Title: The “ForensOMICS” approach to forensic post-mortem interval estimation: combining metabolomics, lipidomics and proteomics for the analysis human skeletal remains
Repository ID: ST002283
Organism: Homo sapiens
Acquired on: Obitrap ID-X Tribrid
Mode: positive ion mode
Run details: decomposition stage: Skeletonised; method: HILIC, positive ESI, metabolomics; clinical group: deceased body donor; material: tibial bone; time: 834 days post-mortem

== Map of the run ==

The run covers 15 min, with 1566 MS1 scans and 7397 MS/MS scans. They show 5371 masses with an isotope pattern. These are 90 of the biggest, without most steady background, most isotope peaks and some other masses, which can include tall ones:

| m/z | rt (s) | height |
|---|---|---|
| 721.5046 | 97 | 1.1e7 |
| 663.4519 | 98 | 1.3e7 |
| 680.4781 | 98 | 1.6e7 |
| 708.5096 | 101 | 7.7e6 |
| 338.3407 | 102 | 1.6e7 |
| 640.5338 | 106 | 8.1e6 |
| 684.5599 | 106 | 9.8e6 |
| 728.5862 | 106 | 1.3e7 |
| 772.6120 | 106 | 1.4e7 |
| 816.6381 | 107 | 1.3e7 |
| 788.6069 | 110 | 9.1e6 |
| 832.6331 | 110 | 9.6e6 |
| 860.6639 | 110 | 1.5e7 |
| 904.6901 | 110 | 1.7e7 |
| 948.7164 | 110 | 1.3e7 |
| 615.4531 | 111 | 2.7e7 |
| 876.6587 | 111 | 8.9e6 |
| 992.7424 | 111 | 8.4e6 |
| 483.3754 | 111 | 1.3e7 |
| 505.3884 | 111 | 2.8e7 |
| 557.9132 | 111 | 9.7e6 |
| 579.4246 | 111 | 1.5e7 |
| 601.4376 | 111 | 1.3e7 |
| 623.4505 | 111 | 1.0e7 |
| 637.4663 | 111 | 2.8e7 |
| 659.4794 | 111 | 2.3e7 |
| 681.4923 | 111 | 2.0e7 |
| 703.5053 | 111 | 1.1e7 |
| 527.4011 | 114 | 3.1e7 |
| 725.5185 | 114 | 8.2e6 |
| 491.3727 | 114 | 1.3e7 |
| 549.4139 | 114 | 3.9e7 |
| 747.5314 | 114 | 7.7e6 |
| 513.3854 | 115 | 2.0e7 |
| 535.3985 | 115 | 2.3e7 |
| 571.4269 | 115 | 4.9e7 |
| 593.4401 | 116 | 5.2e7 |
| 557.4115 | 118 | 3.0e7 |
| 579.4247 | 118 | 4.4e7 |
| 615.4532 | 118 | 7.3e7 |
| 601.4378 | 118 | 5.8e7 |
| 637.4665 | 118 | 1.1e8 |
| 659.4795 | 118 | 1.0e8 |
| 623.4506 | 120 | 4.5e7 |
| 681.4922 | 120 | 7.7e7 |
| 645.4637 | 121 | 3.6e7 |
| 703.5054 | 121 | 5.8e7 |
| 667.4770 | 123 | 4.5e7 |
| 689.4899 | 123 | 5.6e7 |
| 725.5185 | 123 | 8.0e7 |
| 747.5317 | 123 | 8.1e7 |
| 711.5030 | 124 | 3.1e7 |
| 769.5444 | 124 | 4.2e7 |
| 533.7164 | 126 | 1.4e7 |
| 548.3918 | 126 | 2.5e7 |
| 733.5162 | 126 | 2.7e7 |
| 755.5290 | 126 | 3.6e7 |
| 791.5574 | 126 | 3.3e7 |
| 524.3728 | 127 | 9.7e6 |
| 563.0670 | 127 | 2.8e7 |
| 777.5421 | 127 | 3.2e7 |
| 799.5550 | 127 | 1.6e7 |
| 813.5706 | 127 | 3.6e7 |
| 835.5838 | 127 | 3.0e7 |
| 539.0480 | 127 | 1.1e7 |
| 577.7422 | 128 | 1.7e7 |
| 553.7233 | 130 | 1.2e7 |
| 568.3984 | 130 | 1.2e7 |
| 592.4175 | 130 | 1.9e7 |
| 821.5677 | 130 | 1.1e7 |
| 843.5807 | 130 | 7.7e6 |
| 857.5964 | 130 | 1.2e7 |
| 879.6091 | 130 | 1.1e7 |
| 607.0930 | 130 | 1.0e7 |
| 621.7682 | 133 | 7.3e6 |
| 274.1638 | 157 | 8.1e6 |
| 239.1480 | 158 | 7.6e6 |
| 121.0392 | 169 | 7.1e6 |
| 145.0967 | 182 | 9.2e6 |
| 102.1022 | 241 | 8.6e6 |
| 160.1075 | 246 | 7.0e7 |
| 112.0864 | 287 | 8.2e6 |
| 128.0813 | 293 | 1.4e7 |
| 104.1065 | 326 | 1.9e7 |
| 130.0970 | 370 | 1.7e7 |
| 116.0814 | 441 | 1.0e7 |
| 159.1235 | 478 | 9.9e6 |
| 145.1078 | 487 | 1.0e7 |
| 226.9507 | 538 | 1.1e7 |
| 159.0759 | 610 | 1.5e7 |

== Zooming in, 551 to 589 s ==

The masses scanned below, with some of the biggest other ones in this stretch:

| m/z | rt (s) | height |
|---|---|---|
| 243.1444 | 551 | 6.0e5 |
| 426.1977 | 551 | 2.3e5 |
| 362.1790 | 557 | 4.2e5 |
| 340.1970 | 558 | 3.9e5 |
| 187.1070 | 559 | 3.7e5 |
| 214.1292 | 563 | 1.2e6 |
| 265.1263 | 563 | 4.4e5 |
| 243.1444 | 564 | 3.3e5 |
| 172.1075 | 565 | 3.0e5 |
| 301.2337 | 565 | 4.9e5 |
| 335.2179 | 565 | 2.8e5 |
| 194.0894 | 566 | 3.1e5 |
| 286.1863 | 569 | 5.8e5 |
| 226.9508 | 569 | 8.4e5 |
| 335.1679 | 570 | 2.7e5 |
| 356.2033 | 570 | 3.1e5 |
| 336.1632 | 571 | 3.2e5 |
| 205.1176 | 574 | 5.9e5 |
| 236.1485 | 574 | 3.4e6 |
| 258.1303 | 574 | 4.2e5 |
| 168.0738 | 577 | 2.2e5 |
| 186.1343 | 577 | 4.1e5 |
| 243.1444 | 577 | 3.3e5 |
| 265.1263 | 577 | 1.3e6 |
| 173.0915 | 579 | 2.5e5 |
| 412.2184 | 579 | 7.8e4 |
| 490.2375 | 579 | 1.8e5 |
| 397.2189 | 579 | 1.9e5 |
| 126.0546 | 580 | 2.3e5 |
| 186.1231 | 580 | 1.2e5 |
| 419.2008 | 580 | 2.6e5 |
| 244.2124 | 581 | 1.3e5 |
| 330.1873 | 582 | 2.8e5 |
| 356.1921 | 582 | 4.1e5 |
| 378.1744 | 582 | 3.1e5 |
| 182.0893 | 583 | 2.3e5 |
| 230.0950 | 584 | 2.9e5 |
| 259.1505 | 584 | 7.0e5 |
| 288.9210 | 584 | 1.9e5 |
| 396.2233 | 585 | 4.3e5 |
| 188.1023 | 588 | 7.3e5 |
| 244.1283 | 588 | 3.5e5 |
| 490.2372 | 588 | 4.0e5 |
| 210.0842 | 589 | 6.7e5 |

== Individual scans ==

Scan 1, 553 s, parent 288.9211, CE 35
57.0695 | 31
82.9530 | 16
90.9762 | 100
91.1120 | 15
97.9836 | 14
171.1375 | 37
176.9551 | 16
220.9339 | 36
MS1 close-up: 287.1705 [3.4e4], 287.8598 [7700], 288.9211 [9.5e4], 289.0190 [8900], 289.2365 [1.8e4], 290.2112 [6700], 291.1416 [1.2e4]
Unknown.

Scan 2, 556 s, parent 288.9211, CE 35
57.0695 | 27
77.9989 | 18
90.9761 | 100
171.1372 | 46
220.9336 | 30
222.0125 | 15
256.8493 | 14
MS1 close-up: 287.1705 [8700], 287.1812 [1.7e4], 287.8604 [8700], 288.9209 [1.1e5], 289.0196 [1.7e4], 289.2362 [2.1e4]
Unassigned.

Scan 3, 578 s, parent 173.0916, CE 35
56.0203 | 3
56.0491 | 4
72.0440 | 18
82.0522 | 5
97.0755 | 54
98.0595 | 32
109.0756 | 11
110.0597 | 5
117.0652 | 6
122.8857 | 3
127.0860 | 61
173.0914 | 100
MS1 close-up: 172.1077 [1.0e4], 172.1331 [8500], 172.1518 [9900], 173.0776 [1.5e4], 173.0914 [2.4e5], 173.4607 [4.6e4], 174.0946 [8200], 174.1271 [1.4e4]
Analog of 5-hydroxyectoine (CC1=NC(C(=O)O)C(O)CN1); mass difference +14.0157, +CH2. That gives C7H12N2O3 ([M+H]+). Reads as one more CH2 (methylated form or homolog). The link is tentative.
Peak formulas, by exact mass: 56.0491 C3H6N+; 72.0440 C3H6NO+; 97.0755 C5H9N2+ (C2H4O3 lost); 98.0595 C5H8NO+ (C2H5NO2 lost); 109.0756 C6H9N2+ (CH2O2 + H2O lost); 110.0597 C6H8NO+ (CH5NO2 lost); 117.0652 C4H9N2O2+ (C3H4O lost); 127.0860 C6H11N2O+ (CH2O2 lost); 173.0914 C7H13N2O3+ precursor

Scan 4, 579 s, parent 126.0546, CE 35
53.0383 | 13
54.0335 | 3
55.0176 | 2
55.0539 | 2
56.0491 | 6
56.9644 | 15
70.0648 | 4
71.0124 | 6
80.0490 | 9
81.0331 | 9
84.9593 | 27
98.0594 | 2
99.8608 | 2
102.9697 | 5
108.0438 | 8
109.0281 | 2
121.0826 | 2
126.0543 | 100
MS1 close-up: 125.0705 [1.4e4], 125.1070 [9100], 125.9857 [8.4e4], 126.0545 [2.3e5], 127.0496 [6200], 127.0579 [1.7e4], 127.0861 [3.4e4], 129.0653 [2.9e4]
The ion is C6H8NO2+. Possibly formed in the source. Estimated probability 0.98.
Peak formulas, by exact mass: 53.0383 C4H5+ (C2H3NO2 lost); 54.0335 C3H4N+ (C3H4O2 lost); 55.0176 C3H3O+ (C3H5NO lost); 55.0539 C4H7+ (C2HNO2 lost); 56.0491 C3H6N+ (C3H2O2 lost); 70.0648 C4H8N+ (C2O2 lost); 71.0124 C3H3O2+ (C3H5N lost); 80.0490 C5H6N+ (CH2O2 lost); 81.0331 C5H5O+ (CH3NO lost); 98.0594 C5H8NO+ (CO lost); 108.0438 C6H6NO+ (H2O lost); 109.0281 C6H5O2+ (NH3 lost); 126.0543 C6H8NO2+ precursor

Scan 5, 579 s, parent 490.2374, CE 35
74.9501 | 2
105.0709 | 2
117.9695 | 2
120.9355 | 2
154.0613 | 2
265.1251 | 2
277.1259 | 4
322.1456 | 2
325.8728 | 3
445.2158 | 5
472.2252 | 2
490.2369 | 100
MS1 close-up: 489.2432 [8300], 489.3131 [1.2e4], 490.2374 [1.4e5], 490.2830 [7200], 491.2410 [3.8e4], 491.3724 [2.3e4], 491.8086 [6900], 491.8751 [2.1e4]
Best ion formula, uncertain: C20H33N7NaO6+. Another ion of the same compound would help confirm this. Estimated probability 0.69.
Peak formulas, by exact mass: 265.1251 C10H18N4NaO3+; 277.1259 C11H18N4NaO3+; 322.1456 C9H20N7O6+; 445.2158 C19H30N6NaO5+ (CH3NO lost); 472.2252 C20H31N7NaO5+ (H2O lost); 490.2369 C20H33N7NaO6+ precursor

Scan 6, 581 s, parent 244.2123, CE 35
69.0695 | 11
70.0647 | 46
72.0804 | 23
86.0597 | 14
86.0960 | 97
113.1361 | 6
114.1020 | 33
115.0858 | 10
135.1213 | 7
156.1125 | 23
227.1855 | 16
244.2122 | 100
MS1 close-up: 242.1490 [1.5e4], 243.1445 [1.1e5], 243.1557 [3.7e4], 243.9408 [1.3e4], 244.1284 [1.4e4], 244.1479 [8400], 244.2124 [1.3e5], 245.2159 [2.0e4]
Likely formula C11H25N5O ([M+H]+, ion C11H26N5O+). Estimated probability 0.93. Likely class: Carboxylic acids and derivatives.
Ranked candidates for C11H25N5O [M+H]+: CC(C)CC(N)C(=O)NCCCCNC(=N)N (in silico) (7%); CCC(C)C(N)C(=O)NCCCCNC(=N)N (in silico) (6%); not listed (87%)
Peak formulas, by exact mass: 69.0695 C5H9+; 70.0647 C4H8N+; 72.0804 C4H10N+; 86.0597 C4H8NO+; 86.0960 C5H12N+; 114.1020 C5H12N3+; 115.0858 C5H11N2O+; 156.1125 C7H14N3O+ (C4H12N2 lost); 227.1855 C11H23N4O+ (NH3 lost); 244.2122 C11H26N5O+ precursor

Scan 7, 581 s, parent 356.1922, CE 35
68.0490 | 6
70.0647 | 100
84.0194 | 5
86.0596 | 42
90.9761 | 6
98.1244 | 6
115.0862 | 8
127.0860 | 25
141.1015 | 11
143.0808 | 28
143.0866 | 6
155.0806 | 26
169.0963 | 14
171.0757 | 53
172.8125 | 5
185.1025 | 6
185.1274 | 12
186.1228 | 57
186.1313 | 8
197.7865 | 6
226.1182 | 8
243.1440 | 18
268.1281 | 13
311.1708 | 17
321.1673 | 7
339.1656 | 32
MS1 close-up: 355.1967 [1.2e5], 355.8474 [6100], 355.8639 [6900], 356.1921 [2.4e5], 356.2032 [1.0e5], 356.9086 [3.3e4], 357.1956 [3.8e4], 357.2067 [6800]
Likely formula C15H25N5O5 ([M+H]+, ion C15H26N5O5+). Estimated probability 0.99. Likely class: Carboxylic acids and derivatives.
Peak formulas, by exact mass: 68.0490 C4H6N+; 70.0647 C4H8N+; 86.0596 C4H8NO+; 115.0862 C5H11N2O+; 127.0860 C6H11N2O+; 141.1015 C7H13N2O+; 143.0808 C6H11N2O2+; 155.0806 C7H11N2O2+; 169.0963 C8H13N2O2+; 171.0757 C7H11N2O3+; 185.1025 C7H13N4O2+; 185.1274 C9H17N2O2+; 186.1228 C8H16N3O2+; 226.1182 C10H16N3O3+; 243.1440 C10H19N4O3+; 268.1281 C12H18N3O4+ (C3H8N2O lost)

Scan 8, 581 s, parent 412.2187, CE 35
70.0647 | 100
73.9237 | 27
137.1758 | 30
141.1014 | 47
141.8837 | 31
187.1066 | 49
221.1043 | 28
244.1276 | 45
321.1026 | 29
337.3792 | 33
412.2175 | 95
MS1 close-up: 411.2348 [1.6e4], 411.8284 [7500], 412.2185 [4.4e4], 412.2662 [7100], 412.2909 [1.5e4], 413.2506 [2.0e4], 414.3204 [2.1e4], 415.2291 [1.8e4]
Likely formula C18H29N5O6 ([M+H]+, ion C18H30N5O6+). Estimated probability 0.78. Likely class: Polypeptides. This scan alone may not settle the call.
Ranked candidates for C18H29N5O6 [M+H]+: CC(NC(=O)C1CCCN1C(=O)CNC(=O)C(C)NC(=O)C1CCCN1)C(=O)O (in silico) (10%); not listed (90%)
Peak formulas, by exact mass: 70.0647 C4H8N+; 141.1014 C7H13N2O+; 187.1066 C8H15N2O3+; 221.1043 C12H15NO3+•; 244.1276 C10H18N3O4+; 412.2175 C18H30N5O6+ precursor

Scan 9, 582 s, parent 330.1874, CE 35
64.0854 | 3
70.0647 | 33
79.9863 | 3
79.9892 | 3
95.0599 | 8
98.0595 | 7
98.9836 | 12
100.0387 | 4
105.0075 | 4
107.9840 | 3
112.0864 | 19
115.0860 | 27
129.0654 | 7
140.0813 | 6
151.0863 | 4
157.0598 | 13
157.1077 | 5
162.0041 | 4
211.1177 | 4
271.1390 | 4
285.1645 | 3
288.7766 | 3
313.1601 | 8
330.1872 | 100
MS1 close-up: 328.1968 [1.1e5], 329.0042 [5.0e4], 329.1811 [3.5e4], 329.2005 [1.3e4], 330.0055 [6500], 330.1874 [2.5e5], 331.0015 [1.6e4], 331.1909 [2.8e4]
Likely formula C12H23N7O4 ([M+H]+, ion C12H24N7O4+). Estimated probability 0.97.
Peak formulas, by exact mass: 70.0647 C4H8N+; 95.0599 C5H7N2+; 98.0595 C5H8NO+; 100.0387 C4H6NO2+; 112.0864 C5H10N3+; 115.0860 C5H11N2O+; 129.0654 C5H9N2O2+; 140.0813 C6H10N3O+; 151.0863 C8H11N2O+; 157.0598 C6H9N2O3+; 157.1077 C6H13N4O+; 211.1177 C9H15N4O2+; 271.1390 C11H19N4O4+ (CH5N3 lost); 313.1601 C12H21N6O4+ (NH3 lost); 330.1872 C12H24N7O4+ precursor

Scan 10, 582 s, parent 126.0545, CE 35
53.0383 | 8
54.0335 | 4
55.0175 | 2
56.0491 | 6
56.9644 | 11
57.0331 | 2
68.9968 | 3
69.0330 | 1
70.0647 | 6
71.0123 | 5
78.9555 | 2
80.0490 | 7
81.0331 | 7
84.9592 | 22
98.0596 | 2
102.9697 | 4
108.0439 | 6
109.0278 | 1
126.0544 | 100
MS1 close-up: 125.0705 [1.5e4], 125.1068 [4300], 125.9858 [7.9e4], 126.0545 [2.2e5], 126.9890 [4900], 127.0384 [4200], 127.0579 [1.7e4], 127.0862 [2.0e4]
The ion is C6H8NO2+. Possibly formed in the source. Estimated probability 0.98.
Peak formulas, by exact mass: 53.0383 C4H5+ (C2H3NO2 lost); 54.0335 C3H4N+ (C3H4O2 lost); 55.0175 C3H3O+ (C3H5NO lost); 56.0491 C3H6N+ (C3H2O2 lost); 57.0331 C3H5O+ (C3H3NO lost); 68.9968 C3HO2+ (C3H7N lost); 69.0330 C4H5O+ (C2H3NO lost); 70.0647 C4H8N+ (C2O2 lost); 71.0123 C3H3O2+ (C3H5N lost); 80.0490 C5H6N+ (CH2O2 lost); 81.0331 C5H5O+ (CH3NO lost); 98.0596 C5H8NO+ (CO lost); 108.0439 C6H6NO+ (H2O lost); 109.0278 C6H5O2+ (NH3 lost); 126.0544 C6H8NO2+ precursor

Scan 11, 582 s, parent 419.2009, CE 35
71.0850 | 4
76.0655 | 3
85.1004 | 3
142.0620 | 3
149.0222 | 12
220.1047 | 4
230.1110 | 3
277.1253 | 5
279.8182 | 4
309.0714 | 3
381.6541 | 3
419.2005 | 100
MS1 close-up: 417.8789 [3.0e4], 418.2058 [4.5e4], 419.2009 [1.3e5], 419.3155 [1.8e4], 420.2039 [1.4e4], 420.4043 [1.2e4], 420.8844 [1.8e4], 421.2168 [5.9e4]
Likely formula C17H28N6O5 ([M+Na]+, ion C17H28N6NaO5+). Another ion of the same compound would help confirm this. Estimated probability 0.73.
Peak formulas, by exact mass: 71.0850 C5H11+; 85.1004 C6H13+; 142.0620 C8H9NNa+; 149.0222 C8H5O3+; 220.1047 C9H15N3NaO2+; 277.1253 C11H18N4NaO3+; 419.2005 C17H28N6NaO5+ precursor

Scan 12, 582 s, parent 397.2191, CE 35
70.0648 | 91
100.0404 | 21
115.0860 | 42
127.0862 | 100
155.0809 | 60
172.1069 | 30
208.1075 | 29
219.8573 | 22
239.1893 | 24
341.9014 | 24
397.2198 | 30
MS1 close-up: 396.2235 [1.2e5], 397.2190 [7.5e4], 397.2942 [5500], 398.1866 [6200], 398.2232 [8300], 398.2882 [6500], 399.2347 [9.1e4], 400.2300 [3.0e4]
Elutes with scan 11, and the two masses fit one molecule, C17H28N6O5, as [M+Na]+ there and [M+H]+ here. That would make the ion C17H29N6O5+.
Ranked candidates for C17H28N6O5 [M+H]+: NCC(=O)N1CCCC1C(=O)NC(CCC(N)=O)C(=O)N1CCCC1C(N)=O (in silico) (16%); CC(NC(=O)C1CCCN1C(=O)CN)C(=O)NCC(=O)N1CCCC1C(N)=O (9%); not listed (75%)
Peak formulas, by exact mass: 70.0648 C4H8N+; 115.0860 C5H11N2O+; 127.0862 C6H11N2O+; 155.0809 C7H11N2O2+; 172.1069 C7H14N3O2+; 208.1075 C10H14N3O2+; 397.2198 C17H29N6O5+ precursor

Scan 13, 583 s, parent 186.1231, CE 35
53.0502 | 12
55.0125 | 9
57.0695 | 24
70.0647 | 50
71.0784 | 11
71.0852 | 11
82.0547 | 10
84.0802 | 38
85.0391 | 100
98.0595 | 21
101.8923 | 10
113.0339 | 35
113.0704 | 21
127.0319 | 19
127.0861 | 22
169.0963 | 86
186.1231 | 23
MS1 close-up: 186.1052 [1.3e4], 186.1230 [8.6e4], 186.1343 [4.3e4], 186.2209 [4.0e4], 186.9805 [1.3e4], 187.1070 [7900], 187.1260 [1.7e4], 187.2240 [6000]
The ion is C8H16N3O2+. Estimated probability 0.99.
Peak formulas, by exact mass: 57.0695 C4H9+; 70.0647 C4H8N+; 71.0852 C5H11+; 84.0802 C5H10N+; 85.0391 C3H5N2O+; 98.0595 C5H8NO+ (C3H8N2O lost); 113.0339 C4H5N2O2+ (C4H11N lost); 113.0704 C5H9N2O+ (C3H7NO lost); 127.0861 C6H11N2O+ (C2H5NO lost); 169.0963 C8H13N2O2+ (NH3 lost); 186.1231 C8H16N3O2+ precursor

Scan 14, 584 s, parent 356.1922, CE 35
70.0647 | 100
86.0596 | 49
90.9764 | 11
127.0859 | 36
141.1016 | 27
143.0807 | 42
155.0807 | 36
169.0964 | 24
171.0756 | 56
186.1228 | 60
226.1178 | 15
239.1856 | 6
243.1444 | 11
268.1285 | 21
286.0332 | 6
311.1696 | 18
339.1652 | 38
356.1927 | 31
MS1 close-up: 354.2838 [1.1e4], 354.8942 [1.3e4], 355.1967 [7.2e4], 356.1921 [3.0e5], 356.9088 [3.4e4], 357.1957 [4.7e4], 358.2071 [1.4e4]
Likely formula C15H25N5O5 ([M+H]+, ion C15H26N5O5+). Estimated probability 1.00. Likely class: Carboxylic acids and derivatives.
Peak formulas, by exact mass: 70.0647 C4H8N+; 86.0596 C4H8NO+; 127.0859 C6H11N2O+; 141.1016 C7H13N2O+; 143.0807 C6H11N2O2+; 155.0807 C7H11N2O2+; 169.0964 C8H13N2O2+; 171.0756 C7H11N2O3+; 186.1228 C8H16N3O2+; 226.1178 C10H16N3O3+; 239.1856 C12H23N4O+; 243.1444 C10H19N4O3+; 268.1285 C12H18N3O4+ (C3H8N2O lost); 311.1696 C14H23N4O4+ (CH3NO lost); 339.1652 C15H23N4O5+ (NH3 lost); 356.1927 C15H26N5O5+ precursor

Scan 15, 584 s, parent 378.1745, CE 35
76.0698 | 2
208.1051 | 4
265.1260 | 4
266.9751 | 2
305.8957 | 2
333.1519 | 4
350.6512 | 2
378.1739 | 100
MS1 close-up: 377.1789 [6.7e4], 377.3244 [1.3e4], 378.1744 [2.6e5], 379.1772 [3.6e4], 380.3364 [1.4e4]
Comes out with scan 7, and the two masses fit one molecule, C15H25N5O5, as [M+H]+ there and [M+Na]+ here. The ion is then C15H25N5NaO5+.
Peak formulas, by exact mass: 208.1051 C8H15N3NaO2+; 265.1260 C10H18N4NaO3+; 333.1519 C14H22N4NaO4+ (CH3NO lost); 378.1739 C15H25N5NaO5+ precursor

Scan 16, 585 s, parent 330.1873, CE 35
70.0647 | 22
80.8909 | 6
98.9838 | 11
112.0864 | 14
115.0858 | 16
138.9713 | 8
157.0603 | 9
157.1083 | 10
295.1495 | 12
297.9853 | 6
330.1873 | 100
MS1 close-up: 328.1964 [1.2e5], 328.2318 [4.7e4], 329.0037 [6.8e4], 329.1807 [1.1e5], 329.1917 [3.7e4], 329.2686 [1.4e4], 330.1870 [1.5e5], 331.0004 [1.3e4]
Likely formula C12H23N7O4 ([M+H]+, ion C12H24N7O4+). Estimated probability 0.94.
Peak formulas, by exact mass: 70.0647 C4H8N+; 112.0864 C5H10N3+; 115.0858 C5H11N2O+; 157.0603 C6H9N2O3+; 157.1083 C6H13N4O+; 295.1495 C12H19N6O3+ (H2O + NH3 lost); 330.1873 C12H24N7O4+ precursor

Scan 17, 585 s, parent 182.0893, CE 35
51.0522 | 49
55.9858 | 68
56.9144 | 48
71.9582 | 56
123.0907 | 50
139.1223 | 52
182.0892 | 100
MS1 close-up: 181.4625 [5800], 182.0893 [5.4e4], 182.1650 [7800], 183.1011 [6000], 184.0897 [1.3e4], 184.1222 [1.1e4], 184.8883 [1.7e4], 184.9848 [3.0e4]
Best ion formula, uncertain: C6H13N3NaO2+. Another ion of the same compound would help confirm this.

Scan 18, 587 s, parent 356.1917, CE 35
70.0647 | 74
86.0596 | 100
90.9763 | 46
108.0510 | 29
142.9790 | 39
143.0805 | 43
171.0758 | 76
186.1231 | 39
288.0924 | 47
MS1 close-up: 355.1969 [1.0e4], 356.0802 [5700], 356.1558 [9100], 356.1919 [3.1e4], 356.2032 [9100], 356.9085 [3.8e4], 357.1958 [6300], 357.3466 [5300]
Best ion formula, uncertain: C15H26N5O5+. This scan alone may not settle the call. Estimated probability 0.72.
Peak formulas, by exact mass: 70.0647 C4H8N+; 86.0596 C4H8NO+; 143.0805 C6H11N2O2+; 171.0758 C7H11N2O3+; 186.1231 C8H16N3O2+

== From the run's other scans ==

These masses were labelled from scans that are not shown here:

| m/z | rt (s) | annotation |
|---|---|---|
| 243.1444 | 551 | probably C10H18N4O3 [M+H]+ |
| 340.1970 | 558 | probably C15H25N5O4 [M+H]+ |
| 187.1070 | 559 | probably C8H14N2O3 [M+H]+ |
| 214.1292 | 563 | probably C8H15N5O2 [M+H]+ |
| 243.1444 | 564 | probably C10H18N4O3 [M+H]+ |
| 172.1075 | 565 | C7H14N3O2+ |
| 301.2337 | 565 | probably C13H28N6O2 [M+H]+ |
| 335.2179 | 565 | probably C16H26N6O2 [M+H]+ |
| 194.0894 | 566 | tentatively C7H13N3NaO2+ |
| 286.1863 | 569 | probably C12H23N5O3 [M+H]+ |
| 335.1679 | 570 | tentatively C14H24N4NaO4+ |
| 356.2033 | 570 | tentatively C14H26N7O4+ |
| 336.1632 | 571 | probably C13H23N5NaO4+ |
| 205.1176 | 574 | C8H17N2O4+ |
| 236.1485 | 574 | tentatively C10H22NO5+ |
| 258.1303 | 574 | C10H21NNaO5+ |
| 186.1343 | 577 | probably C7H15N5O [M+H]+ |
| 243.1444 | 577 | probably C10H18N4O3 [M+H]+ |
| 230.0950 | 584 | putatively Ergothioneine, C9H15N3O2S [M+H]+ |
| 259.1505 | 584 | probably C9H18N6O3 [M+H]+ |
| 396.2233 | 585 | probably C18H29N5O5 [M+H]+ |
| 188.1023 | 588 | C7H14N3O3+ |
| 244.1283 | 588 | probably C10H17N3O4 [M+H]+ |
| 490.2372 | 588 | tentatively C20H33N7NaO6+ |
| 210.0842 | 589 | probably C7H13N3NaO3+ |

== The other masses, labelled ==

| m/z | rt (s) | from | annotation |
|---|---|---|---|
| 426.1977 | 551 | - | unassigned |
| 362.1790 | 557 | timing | probably [M+Na]+ of the molecule that gives 340.1970 (C15H25N5O4) |
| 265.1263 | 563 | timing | probably [M+Na]+ of the molecule that gives 243.1444 (C10H18N4O3) |
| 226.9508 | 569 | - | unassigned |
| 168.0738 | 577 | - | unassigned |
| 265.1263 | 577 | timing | probably [M+Na]+ of the molecule that gives 243.1444 (C10H18N4O3) |
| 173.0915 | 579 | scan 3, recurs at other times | probably C7H12N2O3 [M+H]+ (perhaps background, or a peak's tail) |
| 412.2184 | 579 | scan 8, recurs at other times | probably C18H29N5O6 [M+H]+ (perhaps background, or a peak's tail) |
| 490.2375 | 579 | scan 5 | tentatively C20H33N7NaO6+ |
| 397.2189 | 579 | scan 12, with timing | probably [M+H]+ of the molecule that gives 419.2008 (C17H28N6O5) |
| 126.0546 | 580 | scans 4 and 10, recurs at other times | C6H8NO2+ (perhaps background, or a peak's tail) |
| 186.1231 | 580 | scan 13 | C8H16N3O2+ |
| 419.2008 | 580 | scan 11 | probably C17H28N6O5 [M+Na]+ |
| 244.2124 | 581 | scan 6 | probably C11H25N5O [M+H]+ |
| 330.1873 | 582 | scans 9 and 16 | probably C12H23N7O4 [M+H]+ |
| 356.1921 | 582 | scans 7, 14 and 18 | probably C15H25N5O5 [M+H]+ |
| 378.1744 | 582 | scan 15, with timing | probably [M+Na]+ of the molecule that gives 356.1921 (C15H25N5O5) |
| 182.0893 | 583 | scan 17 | tentatively C6H13N3NaO2+ |
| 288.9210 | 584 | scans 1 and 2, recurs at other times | unassigned (perhaps background, or a peak's tail) |

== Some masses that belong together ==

- At 558 s, 2 masses probably come from one molecule, C15H25N5O4: 340.1970 [M+H]+ and 362.1790 [M+Na]+.
- At 564 s, 2 masses probably come from one molecule, C10H18N4O3: 243.1444 [M+H]+ and 265.1263 [M+Na]+.
- At 577 s, 2 masses probably come from one molecule, C10H18N4O3: 243.1444 [M+H]+ and 265.1263 [M+Na]+.
- At 580 s, 2 masses probably come from one molecule, C17H28N6O5: 419.2008 [M+Na]+ and 397.2189 [M+H]+.
- At 582 s, 2 masses probably come from one molecule, C15H25N5O5: 356.1921 [M+H]+ and 378.1744 [M+Na]+.